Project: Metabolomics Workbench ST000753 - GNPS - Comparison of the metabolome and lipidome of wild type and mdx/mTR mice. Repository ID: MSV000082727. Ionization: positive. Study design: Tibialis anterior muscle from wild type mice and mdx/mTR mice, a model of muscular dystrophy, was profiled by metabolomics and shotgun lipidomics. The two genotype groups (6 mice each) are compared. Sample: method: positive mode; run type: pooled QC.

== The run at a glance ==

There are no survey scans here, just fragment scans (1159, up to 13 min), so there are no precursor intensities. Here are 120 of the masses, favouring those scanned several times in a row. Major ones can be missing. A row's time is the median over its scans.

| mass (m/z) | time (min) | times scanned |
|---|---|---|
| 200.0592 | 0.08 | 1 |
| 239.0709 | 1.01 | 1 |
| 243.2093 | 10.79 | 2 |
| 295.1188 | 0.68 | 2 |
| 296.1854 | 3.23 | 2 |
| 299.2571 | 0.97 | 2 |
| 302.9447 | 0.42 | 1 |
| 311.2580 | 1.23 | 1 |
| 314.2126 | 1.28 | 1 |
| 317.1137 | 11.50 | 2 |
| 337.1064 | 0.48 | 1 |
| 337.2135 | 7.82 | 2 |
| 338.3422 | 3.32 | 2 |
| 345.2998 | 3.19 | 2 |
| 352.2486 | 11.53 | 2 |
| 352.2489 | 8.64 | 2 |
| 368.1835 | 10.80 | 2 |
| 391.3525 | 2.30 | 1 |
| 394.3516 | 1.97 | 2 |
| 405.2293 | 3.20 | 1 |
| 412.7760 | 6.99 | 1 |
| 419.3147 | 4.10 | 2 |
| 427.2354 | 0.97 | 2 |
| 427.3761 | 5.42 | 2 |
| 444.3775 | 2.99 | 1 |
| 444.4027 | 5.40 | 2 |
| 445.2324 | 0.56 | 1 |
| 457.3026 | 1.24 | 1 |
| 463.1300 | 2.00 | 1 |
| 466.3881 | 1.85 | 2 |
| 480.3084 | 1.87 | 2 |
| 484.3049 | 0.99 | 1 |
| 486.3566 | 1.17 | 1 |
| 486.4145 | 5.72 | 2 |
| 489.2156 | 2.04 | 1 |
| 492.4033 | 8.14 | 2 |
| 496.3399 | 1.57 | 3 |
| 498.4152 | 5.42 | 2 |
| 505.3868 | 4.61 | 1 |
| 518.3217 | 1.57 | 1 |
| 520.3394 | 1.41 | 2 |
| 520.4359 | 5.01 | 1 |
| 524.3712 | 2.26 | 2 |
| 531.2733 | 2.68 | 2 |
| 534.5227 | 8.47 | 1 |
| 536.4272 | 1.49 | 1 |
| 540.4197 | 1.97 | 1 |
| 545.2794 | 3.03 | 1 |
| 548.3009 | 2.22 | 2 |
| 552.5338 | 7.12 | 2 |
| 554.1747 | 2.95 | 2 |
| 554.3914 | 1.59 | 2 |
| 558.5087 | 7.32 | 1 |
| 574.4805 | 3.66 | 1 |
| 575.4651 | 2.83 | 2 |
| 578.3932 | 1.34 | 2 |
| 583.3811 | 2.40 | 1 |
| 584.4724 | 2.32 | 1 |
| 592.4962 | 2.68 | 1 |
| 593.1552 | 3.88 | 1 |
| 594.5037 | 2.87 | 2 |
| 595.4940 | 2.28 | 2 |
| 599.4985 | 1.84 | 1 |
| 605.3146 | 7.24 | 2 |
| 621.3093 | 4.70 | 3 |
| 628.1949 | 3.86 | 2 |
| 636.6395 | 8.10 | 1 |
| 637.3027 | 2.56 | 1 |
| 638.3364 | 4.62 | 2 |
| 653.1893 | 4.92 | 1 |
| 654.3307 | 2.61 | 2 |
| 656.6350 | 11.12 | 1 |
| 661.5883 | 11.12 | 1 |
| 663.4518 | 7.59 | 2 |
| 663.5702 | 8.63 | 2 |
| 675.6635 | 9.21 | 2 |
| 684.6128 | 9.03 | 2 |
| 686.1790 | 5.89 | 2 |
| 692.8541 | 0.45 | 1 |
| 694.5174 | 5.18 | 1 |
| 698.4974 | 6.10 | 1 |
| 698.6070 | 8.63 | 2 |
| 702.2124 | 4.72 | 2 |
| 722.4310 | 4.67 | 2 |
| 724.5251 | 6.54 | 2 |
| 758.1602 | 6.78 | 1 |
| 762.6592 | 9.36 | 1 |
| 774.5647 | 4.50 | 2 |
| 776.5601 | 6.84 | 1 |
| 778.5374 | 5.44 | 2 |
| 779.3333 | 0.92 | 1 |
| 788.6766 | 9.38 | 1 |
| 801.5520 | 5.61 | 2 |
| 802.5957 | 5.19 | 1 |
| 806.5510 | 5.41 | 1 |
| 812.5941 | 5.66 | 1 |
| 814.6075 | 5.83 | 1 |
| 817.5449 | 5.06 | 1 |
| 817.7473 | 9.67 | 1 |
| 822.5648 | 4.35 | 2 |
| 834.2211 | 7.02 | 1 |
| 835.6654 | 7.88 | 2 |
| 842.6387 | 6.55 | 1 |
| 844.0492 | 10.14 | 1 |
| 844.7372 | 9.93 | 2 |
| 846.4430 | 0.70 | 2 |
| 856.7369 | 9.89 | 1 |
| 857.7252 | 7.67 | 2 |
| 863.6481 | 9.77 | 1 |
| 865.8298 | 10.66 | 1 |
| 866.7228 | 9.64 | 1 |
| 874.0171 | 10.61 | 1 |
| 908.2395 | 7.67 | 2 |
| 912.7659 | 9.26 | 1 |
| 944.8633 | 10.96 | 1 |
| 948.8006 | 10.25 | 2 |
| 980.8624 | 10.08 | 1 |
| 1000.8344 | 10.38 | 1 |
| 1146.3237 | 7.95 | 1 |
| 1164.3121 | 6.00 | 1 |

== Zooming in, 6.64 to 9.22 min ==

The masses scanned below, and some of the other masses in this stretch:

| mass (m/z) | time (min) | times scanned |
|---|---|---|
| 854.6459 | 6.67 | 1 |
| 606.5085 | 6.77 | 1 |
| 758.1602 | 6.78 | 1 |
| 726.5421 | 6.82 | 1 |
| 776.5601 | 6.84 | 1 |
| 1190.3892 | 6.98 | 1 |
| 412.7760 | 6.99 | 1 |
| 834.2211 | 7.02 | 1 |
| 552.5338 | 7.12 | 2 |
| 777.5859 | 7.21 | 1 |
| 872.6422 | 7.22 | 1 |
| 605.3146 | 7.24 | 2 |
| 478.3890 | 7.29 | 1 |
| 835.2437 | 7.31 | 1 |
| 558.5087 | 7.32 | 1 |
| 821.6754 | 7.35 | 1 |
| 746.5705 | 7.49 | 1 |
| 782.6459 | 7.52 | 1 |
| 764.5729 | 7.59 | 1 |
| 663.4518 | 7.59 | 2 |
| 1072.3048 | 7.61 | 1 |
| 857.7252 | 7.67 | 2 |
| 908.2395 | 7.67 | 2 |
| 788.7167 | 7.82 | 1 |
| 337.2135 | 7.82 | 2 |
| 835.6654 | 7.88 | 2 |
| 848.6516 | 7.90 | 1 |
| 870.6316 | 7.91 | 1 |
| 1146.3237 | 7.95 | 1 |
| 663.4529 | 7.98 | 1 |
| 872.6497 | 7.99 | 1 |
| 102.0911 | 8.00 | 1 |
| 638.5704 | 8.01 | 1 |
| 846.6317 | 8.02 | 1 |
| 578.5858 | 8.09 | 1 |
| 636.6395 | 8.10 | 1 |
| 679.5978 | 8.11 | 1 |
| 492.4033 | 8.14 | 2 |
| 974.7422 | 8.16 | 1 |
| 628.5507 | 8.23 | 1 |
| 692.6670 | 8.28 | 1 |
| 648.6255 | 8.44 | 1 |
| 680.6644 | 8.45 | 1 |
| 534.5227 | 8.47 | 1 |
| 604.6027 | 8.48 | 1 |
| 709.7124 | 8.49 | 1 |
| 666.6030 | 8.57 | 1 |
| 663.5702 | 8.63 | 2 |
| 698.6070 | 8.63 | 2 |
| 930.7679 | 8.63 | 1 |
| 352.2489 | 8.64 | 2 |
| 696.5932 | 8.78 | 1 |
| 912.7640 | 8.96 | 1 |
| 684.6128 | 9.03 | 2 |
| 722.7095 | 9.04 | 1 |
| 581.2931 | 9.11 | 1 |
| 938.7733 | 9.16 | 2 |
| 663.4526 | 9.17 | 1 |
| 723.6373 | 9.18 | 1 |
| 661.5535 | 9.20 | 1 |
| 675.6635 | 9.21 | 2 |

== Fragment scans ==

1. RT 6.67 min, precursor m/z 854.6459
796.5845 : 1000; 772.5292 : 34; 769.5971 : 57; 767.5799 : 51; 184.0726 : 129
Ion formula probably C52H88NO8+. This ion alone may not settle the call.
Peaks:
- m/z 767.5799 C48H79O7+ (loss of C4H9NO)
- m/z 769.5971 C48H81O7+ (loss of C4H7NO)
- m/z 796.5845 C49H80O8+•

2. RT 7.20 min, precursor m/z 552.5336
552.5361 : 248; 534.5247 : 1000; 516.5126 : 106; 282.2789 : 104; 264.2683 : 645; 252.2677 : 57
Fragments are those of a ceramide. Mass fits Cer 18:1;O2/17:0, C35H69NO3, as [M+H]+.
Peaks:
- m/z 252.2677 C17H34N+
- m/z 264.2683 C18H34N+
- m/z 282.2789 C18H36NO+
- m/z 516.5126 C35H66NO+ (loss of 2 H2O)
- m/z 534.5247 C35H68NO2+ (loss of H2O)
- m/z 552.5361 C35H70NO3+ precursor

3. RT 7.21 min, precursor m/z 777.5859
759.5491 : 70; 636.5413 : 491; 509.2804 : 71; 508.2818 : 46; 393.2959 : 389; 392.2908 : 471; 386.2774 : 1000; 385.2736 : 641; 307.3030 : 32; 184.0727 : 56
Ion formula probably C44H82NaO9+. This ion alone may not settle the call.
Peaks:
- m/z 385.2736 C25H37O3+
- m/z 386.2774 C23H39NaO3+•
- m/z 393.2959 C22H42NaO4+

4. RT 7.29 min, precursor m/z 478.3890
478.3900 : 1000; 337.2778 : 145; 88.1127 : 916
Ion formula probably C29H52NO4+.
Peaks:
- m/z 88.1127 C5H14N+
- m/z 478.3900 C29H52NO4+ precursor

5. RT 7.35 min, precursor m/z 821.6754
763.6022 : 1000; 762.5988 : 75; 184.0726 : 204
Ion formula probably C45H94N2O8P+.

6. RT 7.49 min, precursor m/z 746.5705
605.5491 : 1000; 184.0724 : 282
The ion is C41H81NO8P+.
Peaks:
- m/z 184.0724 C5H15NO4P+
- m/z 605.5491 C39H73O4+ (loss of C2H8NO4P)

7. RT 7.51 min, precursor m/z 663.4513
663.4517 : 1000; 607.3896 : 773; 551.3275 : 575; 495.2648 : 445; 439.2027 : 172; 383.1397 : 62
[M+H]+, C42H63O4P, CC(C)(C)c1ccc(OP(=O)(Oc2ccc(C(C)(C)C)cc2C(C)(C)C)Oc2ccc(C(C)(C)C)cc2C(C)(C)C)c(C(C)(C)C)c1, Tris(2,4-di-tert-butylphenyl)phosphate [level 2].
Peaks:
- m/z 383.1397 C22H24O4P+
- m/z 439.2027 C26H32O4P+
- m/z 495.2648 C30H40O4P+ (loss of C12H24)
- m/z 551.3275 C34H48O4P+ (loss of C8H16)
- m/z 607.3896 C38H56O4P+ (loss of C4H8)
- m/z 663.4517 C42H64O4P+ precursor

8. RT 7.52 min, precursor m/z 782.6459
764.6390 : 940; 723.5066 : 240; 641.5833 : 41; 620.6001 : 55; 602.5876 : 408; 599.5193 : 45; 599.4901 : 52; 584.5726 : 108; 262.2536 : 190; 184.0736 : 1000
Precursor loses H2O to 764.6390. Formula: undetermined. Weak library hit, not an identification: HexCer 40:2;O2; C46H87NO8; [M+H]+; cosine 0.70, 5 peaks.

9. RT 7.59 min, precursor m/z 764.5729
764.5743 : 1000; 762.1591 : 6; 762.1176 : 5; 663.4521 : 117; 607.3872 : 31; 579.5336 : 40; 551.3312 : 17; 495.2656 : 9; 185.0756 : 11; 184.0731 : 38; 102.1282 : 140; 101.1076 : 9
By mass alone: 102.1282 C6H16N+, 101.1076 C5H13N2+. Formula: undetermined. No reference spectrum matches.

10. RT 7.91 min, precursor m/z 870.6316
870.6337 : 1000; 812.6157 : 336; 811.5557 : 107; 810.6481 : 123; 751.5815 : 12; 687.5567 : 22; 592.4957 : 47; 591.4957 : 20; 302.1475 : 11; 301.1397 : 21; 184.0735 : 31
Ion formula probably C50H90NNaO7P+.

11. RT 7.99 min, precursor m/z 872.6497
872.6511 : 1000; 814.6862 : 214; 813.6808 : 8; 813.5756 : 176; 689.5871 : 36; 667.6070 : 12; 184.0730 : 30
The ion is C50H92NNaO7P+.
Peaks:
- m/z 813.5756 C47H83NaO7P+ (loss of C3H9N)
- m/z 872.6511 C50H92NNaO7P+ precursor

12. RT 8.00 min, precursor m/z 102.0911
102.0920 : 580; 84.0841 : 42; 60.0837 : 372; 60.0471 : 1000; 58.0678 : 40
Ion formula probably C5H12NO+.

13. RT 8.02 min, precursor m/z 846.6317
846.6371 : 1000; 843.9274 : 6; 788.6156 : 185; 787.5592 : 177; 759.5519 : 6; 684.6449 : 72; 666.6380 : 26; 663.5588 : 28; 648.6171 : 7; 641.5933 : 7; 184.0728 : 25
Ion formula probably C48H90NNaO7P+. Class: Glycerophospholipids.
Peaks:
- m/z 666.6380 C42H84NO4+ (loss of C6H6NaO3P)
- m/z 787.5592 C45H81NaO7P+ (loss of C3H9N)
- m/z 846.6371 C48H90NNaO7P+ precursor

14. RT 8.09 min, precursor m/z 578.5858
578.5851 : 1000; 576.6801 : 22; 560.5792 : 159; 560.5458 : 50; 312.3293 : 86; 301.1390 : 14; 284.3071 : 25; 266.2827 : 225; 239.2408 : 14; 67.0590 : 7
Ion formula probably C38H76NO2+. The call may need more than this one scan.
Chance of each structure for C38H75NO2 [M+H]+:
- N-[(E,2S,3R)-3-hydroxyoctadec-4-en-2-yl]icosanamide, CCCCCCCCCCCCCC=CC(O)C(C)NC(=O)CCCCCCCCCCCCCCCCCCC (24%)
- N-[(E,2R)-1-hydroxyoctadec-4-en-2-yl]icosanamide, CCCCCCCCCCCCCC=CCC(CO)NC(=O)CCCCCCCCCCCCCCCCCCC (3%)
- none of these (73%)
Peaks:
- m/z 266.2827 C18H36N+
- m/z 560.5792 C38H74NO+ (loss of H2O)
- m/z 578.5851 C38H76NO2+ precursor

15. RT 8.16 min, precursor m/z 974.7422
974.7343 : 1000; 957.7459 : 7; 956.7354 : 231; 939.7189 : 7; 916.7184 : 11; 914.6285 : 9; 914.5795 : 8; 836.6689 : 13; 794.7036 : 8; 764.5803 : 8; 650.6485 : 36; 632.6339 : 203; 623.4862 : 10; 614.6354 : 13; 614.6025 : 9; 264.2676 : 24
Precursor loses H2O to 956.7354. Formula: undetermined. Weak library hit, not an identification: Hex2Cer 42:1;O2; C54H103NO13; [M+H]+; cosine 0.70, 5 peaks.

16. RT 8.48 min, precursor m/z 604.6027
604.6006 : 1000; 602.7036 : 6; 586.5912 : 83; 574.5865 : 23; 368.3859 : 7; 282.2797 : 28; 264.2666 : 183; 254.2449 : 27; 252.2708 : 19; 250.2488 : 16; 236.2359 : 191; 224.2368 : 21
The ion is C40H78NO2+. A better scan would help confirm this.
Peaks:
- m/z 224.2368 C15H30N+
- m/z 236.2359 C16H30N+
- m/z 282.2797 C18H36NO+
- m/z 586.5912 C40H76NO+ (loss of H2O)
- m/z 604.6006 C40H78NO2+ precursor

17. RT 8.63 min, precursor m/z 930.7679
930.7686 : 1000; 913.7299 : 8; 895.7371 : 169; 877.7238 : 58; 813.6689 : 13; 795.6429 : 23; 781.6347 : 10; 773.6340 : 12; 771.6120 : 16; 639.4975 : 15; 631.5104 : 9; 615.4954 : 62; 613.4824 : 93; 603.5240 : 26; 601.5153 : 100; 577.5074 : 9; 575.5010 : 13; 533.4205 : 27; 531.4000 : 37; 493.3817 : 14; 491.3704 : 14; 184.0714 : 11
Likely formula C57H100O8 ([M+NH4]+, ion C57H104NO8+).
Peaks:
- m/z 491.3704 C30H51O5+
- m/z 493.3817 C37H49+
- m/z 533.4205 C33H57O5+
- m/z 575.5010 C37H67O4+
- m/z 601.5153 C39H69O4+
- m/z 603.5240 C38H69NO4+•
- m/z 613.4824 C39H65O5+
- m/z 615.4954 C39H67O5+
- m/z 631.5104 C36H71O8+
- m/z 771.6120 C48H83O7+ (loss of C9H21NO)
- m/z 877.7238 C57H97O6+ (loss of 2 H2O + NH3)
- m/z 895.7371 C57H99O7+ (loss of H2O + NH3)
- m/z 930.7686 C57H104NO8+ precursor

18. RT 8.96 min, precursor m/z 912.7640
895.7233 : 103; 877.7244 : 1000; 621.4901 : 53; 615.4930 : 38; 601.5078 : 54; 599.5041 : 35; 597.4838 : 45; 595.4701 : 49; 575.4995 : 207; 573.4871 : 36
Ion formula probably C57H102NO7+.
Peaks:
- m/z 575.4995 C37H67O4+
- m/z 595.4701 C39H63O4+
- m/z 597.4838 C39H65O4+
- m/z 877.7244 C57H97O6+ (loss of H2O + NH3)

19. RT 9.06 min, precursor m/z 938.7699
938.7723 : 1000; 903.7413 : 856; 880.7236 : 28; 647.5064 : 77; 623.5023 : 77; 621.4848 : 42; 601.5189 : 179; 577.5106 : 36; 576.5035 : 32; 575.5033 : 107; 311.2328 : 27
Ion formula probably C59H102NO7+. The selected precursor is its M+2 isotope peak.

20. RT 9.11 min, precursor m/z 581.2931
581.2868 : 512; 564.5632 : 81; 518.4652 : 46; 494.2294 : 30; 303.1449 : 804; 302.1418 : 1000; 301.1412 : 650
Tentative formulas, best first: C23H50O14P+ 0.08. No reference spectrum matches.

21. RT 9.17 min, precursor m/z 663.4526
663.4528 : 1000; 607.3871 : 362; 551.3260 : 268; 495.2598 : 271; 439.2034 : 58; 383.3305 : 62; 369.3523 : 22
[M+H]+ of Tris(2,4-di-tert-butylphenyl)phosphate (C42H63O4P); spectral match. CC(C)(C)c1ccc(OP(=O)(Oc2ccc(C(C)(C)C)cc2C(C)(C)C)Oc2ccc(C(C)(C)C)cc2C(C)(C)C)c(C(C)(C)C)c1.
Peaks:
- m/z 439.2034 C26H32O4P+
- m/z 551.3260 C34H48O4P+ (loss of C8H16)
- m/z 607.3871 C38H56O4P+ (loss of C4H8)
- m/z 663.4528 C42H64O4P+ precursor

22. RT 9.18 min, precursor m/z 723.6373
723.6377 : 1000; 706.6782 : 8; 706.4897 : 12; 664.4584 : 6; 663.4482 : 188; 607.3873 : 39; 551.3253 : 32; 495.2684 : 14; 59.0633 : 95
Ion formula probably C47H83N2O3+. This ion alone may not settle the call.

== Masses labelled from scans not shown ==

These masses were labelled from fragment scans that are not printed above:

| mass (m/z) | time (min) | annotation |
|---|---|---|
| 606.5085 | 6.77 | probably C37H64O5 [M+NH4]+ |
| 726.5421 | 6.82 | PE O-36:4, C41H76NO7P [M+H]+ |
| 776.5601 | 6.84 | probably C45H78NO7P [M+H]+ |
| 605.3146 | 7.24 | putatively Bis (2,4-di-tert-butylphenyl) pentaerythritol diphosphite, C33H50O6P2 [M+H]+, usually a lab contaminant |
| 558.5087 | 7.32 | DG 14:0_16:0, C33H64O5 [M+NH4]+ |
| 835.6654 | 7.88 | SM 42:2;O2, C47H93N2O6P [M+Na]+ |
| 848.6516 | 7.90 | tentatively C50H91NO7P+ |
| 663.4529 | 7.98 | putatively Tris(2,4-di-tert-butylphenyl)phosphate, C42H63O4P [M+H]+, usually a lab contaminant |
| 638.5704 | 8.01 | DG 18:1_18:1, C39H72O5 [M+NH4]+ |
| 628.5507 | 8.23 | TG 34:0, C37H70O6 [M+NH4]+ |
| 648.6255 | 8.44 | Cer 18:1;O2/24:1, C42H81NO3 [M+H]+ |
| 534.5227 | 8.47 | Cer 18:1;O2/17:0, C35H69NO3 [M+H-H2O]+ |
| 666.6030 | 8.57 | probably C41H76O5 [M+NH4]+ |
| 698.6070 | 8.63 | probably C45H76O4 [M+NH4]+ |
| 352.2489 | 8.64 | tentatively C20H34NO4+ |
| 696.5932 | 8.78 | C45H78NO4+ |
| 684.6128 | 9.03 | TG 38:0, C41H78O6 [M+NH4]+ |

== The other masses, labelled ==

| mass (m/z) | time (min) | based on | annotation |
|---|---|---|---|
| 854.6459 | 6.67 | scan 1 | tentatively C52H88NO8+ |
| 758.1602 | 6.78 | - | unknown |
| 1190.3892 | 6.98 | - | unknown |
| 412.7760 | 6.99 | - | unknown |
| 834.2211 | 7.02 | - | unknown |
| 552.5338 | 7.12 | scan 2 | Cer 18:1;O2/17:0, C35H69NO3 [M+H]+ |
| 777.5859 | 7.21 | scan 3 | tentatively C44H82NaO9+ |
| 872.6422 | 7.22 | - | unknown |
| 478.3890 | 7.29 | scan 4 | tentatively C29H52NO4+ |
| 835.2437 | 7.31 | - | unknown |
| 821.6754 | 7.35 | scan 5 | tentatively C45H94N2O8P+ |
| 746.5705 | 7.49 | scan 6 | C41H81NO8P+ |
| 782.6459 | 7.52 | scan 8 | unknown |
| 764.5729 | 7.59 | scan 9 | unknown |
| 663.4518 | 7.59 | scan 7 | putatively Tris(2,4-di-tert-butylphenyl)phosphate, C42H63O4P [M+H]+, usually a lab contaminant |
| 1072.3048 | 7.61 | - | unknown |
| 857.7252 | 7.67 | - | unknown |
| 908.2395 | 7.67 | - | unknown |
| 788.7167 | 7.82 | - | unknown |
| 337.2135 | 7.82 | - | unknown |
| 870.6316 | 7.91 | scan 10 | tentatively C50H90NNaO7P+ |
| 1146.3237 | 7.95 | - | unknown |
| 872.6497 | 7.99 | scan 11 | C50H92NNaO7P+ |
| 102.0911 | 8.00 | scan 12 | tentatively C5H12NO+ |
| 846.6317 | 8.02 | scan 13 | tentatively C48H90NNaO7P+ |
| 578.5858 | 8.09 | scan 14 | tentatively C38H76NO2+ |
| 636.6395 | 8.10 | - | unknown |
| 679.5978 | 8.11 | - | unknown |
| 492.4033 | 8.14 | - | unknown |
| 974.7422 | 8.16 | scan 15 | unknown |
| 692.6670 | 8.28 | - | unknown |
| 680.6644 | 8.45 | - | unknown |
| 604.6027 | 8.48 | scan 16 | probably C40H78NO2+ |
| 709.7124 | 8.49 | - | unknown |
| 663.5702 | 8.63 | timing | probably [M+H-H2O]+ of the molecule that gives 698.6070 (C45H76O4) |
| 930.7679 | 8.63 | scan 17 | probably C57H100O8 [M+NH4]+ |
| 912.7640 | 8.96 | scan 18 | tentatively C57H102NO7+ |
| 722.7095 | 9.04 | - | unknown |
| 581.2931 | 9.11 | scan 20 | unknown |
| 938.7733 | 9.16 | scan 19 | perhaps an isotope peak of C59H102NO7+ |
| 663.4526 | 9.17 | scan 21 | putatively Tris(2,4-di-tert-butylphenyl)phosphate, C42H63O4P [M+H]+, usually a lab contaminant |
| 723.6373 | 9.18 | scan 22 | tentatively C47H83N2O3+ |
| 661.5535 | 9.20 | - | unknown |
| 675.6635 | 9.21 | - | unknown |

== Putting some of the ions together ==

- At 8.63 min, 2 masses probably come from one molecule, C45H76O4: 698.6070 [M+NH4]+ and 663.5702 [M+H-H2O]+.